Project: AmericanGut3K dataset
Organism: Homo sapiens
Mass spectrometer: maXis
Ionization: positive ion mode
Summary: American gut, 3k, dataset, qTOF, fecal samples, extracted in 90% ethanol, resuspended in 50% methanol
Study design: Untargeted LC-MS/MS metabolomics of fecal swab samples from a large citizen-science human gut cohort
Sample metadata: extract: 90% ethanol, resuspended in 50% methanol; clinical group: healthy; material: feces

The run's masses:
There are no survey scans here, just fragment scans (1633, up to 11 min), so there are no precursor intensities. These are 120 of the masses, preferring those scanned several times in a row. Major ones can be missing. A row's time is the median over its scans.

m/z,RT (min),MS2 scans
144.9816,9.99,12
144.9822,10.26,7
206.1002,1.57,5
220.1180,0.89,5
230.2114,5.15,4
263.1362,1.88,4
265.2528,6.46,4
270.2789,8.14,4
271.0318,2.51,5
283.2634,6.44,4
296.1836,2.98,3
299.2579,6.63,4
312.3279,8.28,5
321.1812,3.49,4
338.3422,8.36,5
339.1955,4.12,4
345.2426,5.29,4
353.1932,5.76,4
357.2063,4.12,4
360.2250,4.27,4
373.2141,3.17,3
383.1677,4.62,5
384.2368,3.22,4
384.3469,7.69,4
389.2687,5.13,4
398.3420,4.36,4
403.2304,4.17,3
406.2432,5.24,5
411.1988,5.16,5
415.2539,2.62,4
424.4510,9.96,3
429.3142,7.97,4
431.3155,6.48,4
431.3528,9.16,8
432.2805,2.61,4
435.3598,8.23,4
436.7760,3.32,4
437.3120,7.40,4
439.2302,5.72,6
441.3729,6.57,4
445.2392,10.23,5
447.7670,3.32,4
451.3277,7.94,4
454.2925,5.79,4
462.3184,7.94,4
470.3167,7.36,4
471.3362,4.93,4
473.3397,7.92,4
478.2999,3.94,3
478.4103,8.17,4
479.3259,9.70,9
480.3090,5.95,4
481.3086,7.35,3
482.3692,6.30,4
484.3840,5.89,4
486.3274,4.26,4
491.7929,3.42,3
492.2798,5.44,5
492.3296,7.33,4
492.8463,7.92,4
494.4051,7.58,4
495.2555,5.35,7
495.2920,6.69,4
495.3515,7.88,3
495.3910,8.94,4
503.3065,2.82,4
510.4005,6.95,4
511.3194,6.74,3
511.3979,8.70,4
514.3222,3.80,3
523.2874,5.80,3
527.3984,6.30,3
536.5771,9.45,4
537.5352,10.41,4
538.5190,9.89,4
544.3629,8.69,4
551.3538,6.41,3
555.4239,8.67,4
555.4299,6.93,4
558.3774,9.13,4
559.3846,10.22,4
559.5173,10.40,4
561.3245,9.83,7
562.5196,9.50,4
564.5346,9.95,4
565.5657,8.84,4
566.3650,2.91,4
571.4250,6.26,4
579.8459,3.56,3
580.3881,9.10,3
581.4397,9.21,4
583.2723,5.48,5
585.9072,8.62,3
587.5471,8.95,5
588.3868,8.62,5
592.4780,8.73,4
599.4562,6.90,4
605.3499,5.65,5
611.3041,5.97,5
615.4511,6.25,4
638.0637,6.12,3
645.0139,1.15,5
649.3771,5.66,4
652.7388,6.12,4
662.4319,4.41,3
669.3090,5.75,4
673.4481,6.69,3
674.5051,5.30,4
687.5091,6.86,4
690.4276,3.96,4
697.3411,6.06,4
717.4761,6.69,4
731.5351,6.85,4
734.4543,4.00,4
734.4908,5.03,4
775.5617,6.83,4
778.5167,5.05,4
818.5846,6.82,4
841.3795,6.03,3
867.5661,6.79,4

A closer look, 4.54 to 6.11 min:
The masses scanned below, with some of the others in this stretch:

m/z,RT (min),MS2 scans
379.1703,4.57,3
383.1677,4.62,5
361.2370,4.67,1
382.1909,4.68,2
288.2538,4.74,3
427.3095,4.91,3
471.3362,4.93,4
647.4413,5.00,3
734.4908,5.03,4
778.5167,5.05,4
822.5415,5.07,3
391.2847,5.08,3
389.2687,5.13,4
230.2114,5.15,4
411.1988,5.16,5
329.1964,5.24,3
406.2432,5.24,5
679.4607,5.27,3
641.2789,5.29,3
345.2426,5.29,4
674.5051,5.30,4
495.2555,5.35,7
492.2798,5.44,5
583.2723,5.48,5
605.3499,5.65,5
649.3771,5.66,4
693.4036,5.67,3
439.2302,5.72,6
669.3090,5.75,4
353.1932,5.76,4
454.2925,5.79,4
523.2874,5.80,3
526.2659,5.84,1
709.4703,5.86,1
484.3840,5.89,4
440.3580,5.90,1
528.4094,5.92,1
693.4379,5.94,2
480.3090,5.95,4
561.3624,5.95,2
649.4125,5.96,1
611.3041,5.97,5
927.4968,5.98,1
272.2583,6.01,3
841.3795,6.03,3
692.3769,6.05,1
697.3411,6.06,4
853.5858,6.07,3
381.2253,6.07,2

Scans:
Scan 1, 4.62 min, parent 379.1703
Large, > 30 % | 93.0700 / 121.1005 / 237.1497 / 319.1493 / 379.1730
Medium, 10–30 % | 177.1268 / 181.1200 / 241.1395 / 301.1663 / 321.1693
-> Likely formula C18H28O7 ([M+Na]+, ion C18H28NaO7+). A better scan would help confirm this.
Assigned peaks:
- m/z 379.1730 precursor
- m/z 321.1693 C18H25O5+
- m/z 319.1493 C16H24NaO5+ loss of C2H4O2
- m/z 241.1395 C11H22NaO4+ loss of C7H6O3
- m/z 181.1200 C9H18NaO2+ loss of C9H10O5
- m/z 177.1268 C12H17O+
- m/z 121.1005 C9H13+
- m/z 93.0700 C7H9+

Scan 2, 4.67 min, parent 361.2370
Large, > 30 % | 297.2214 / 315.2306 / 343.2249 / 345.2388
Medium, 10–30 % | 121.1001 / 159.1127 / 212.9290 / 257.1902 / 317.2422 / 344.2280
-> Likely formula C22H32O4 ([M+H]+, ion C22H33O4+).
Chance of each structure for C22H32O4 [M+H]+:
- CC(C(=O)O)C1CCC2C3CCC4CC5CCC4(C)C3(O5)C(=O)CC12C (7%)
- CC(=O)C1CCC2C3CC=C4CC(O)CC(OC=O)C4(C)C3CCC12C (6%)
- none of these (87%)
Assigned peaks:
- m/z 343.2249 C22H31O3+ loss of H2O
- m/z 315.2306 C21H31O2+ loss of CH2O2
- m/z 297.2214 C21H29O+ loss of CH2O2 + H2O
- m/z 257.1902 C18H25O+ loss of C4H8O3
- m/z 121.1001 C9H13+

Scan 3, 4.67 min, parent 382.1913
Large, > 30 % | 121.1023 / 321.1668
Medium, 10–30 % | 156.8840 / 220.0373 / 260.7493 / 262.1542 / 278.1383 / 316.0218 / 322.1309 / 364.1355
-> Tentative composition C22H25FN3O2+. A better scan would help confirm this.

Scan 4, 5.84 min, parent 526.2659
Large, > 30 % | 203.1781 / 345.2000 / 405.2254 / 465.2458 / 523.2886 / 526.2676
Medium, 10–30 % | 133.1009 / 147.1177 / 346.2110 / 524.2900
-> Tentative composition C26H40NO10+. The call may need more than this one scan.
Assigned peaks:
- m/z 526.2676 precursor
- m/z 465.2458 C25H37O8+ loss of CH3NO2
- m/z 405.2254 C23H33O6+ loss of C3H7NO4
- m/z 346.2110 C21H30O4+•
- m/z 203.1781 C15H23+
- m/z 133.1009 C10H13+

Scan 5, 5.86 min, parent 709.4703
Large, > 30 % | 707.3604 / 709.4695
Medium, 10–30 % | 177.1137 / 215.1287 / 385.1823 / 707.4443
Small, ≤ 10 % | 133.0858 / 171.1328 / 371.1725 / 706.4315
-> Tentative composition C34H70NaO13+. Another ion of the same compound would help confirm this.

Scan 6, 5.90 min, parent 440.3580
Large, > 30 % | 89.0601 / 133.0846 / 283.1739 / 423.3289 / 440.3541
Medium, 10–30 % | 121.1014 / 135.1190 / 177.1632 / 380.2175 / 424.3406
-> Likely formula C22H46O7 ([M+NH4]+, ion C22H50NO7+). A better scan would help confirm this.
Chance of each structure for C22H46O7 [M+NH4]+:
- CCCCCCCCCCOCCOCCOCCOCCOCCOCCO (37%)
- CCCCCCCCC(C)OCCOCCOCCOCCOCCOCCO (in silico) (4%)
- CCCCCC(CCC)COCCOCCOCCOCCOCCOCCO (4%)
- none of these (55%)
Assigned peaks:
- m/z 440.3541 precursor
- m/z 423.3289 C22H47O7+ loss of NH3
- m/z 283.1739 C12H27O7+ loss of C10H23N
- m/z 177.1632 C13H21+
- m/z 133.0846 C6H13O3+
- m/z 121.1014 C9H13+
- m/z 89.0601 C4H9O2+

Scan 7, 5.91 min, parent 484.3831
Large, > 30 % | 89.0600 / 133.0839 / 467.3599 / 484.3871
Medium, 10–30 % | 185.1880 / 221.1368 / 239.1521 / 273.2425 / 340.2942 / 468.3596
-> Low-mass fragments fit 89.0600 C4H9O2+. Possible markers: 89.0600 (polyethylene glycol unit). Formula: undetermined. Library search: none.

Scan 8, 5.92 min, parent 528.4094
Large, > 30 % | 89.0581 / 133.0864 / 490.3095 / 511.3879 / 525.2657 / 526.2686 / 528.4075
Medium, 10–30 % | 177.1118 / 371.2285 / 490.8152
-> Tentative composition C26H58NO9+. A better scan would help confirm this. Some main peaks are unassigned, so the spectrum may be mixed.

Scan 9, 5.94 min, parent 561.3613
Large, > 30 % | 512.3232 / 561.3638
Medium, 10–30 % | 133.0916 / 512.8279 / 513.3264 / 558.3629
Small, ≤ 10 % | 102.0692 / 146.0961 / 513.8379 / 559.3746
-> Composition C27H54NaO10+; not identified further. Another ion of the same compound would help confirm this.

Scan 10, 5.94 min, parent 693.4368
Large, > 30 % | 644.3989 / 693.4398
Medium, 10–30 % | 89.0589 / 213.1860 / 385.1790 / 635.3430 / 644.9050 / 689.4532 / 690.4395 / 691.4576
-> Low-mass fragments fit 89.0589 C4H9O2+. Possible markers: 89.0589 (polyethylene glycol unit). Formula: undetermined. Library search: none.

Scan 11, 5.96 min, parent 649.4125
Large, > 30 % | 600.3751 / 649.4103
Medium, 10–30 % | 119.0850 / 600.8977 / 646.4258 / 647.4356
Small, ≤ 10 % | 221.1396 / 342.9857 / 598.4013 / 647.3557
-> Low-mass fragments fit 119.0850 C9H11+. Formula: undetermined. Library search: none.

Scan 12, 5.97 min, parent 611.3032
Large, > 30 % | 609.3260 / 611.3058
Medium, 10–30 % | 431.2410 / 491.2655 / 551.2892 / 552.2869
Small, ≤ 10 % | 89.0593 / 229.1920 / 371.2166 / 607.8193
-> Tentative composition C29H48NaO12+. A better scan would help confirm this.
Assigned peaks:
- m/z 611.3058 precursor
- m/z 552.2869 C27H45NaO10+•
- m/z 491.2655 C27H39O8+
- m/z 431.2410 C23H36NaO6+ loss of C6H12O6
- m/z 371.2166 C21H32NaO4+
- m/z 89.0593 C4H9O2+

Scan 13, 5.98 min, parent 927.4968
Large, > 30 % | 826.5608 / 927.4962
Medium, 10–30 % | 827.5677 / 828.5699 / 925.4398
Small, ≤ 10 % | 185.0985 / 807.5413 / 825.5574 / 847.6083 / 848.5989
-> Formula: undetermined. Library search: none.

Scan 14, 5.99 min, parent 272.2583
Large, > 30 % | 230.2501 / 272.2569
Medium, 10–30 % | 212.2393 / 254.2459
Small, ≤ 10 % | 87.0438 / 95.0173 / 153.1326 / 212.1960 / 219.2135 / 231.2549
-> Composition C16H34NO2+; not identified further. A better scan would help confirm this.

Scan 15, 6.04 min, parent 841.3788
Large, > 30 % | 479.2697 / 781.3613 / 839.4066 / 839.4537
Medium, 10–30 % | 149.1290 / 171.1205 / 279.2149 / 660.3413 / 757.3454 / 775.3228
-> Tentative composition C41H54N8NaO10+. A better scan would help confirm this.
Assigned peaks:
- m/z 781.3613 C39H50N8NaO8+ loss of C2H4O2
- m/z 171.1205 C5H16N4NaO+

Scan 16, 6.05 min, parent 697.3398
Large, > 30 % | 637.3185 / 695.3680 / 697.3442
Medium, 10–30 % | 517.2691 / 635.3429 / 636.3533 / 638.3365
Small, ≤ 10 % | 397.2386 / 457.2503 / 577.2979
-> Tentative composition C33H54NaO14+. A better scan would help confirm this.

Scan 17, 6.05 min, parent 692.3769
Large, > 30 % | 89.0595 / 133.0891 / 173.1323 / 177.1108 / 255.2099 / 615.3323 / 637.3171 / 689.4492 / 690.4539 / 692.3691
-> Low-mass fragments fit 173.1323 C13H17+, 89.0595 C4H9O2+. Possible markers: 89.0595 (polyethylene glycol unit). Formula: undetermined. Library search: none.

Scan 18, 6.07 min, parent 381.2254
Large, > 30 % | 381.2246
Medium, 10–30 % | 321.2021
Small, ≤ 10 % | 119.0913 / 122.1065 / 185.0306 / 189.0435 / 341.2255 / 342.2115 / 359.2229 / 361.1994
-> Tentative composition C19H34NaO6+. A better scan would help confirm this.

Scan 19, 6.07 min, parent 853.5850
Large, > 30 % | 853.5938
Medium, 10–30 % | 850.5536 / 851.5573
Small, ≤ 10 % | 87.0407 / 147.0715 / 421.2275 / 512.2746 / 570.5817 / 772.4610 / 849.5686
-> Formula: undetermined. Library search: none.

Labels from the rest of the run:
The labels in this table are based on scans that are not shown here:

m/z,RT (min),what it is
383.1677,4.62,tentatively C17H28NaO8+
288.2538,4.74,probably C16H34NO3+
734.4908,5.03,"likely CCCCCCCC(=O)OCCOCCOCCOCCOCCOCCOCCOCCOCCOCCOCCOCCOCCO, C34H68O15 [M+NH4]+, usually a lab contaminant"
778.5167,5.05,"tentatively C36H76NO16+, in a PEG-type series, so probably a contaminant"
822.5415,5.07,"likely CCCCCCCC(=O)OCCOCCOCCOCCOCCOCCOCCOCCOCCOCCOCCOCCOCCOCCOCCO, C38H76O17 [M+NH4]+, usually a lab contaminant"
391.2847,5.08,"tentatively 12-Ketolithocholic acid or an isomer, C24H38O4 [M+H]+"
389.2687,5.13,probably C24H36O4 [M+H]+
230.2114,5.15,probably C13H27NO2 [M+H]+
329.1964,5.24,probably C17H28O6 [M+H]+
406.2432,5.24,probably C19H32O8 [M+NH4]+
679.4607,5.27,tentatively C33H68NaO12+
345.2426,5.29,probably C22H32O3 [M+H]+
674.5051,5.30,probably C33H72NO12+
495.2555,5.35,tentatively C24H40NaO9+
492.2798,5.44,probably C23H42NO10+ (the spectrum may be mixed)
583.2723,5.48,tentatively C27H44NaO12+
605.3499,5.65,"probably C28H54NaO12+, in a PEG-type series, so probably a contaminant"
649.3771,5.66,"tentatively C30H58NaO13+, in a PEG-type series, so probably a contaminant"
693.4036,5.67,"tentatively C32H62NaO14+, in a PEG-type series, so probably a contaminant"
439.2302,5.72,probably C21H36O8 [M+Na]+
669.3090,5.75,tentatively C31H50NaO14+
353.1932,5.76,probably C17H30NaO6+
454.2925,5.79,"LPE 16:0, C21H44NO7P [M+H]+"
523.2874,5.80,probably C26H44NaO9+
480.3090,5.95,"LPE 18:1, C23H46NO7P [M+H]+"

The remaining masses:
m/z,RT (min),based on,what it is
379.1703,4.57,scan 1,probably C18H28O7 [M+Na]+
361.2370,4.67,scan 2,probably C22H32O4 [M+H]+
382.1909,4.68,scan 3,tentatively C22H25FN3O2+
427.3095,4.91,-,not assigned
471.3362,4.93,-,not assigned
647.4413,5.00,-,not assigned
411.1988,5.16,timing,probably [M+Na]+ of the molecule that gives 406.2432 (C19H32O8)
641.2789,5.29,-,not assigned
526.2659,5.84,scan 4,tentatively C26H40NO10+
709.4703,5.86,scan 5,tentatively C34H70NaO13+
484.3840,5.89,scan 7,not assigned
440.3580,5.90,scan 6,probably C22H46O7 [M+NH4]+
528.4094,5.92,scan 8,tentatively C26H58NO9+ (the spectrum may be mixed)
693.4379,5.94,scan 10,not assigned
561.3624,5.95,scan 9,probably C27H54NaO10+
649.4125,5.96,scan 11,not assigned
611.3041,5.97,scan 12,tentatively C29H48NaO12+
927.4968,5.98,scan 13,not assigned
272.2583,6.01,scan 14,probably C16H34NO2+
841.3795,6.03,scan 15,tentatively C41H54N8NaO10+
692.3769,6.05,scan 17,not assigned
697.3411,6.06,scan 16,tentatively C33H54NaO14+
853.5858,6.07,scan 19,not assigned
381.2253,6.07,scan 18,tentatively C19H34NaO6+

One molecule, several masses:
- At 5.24 min, 2 masses probably come from one molecule, C19H32O8: 406.2432 [M+NH4]+ and 411.1988 [M+Na]+.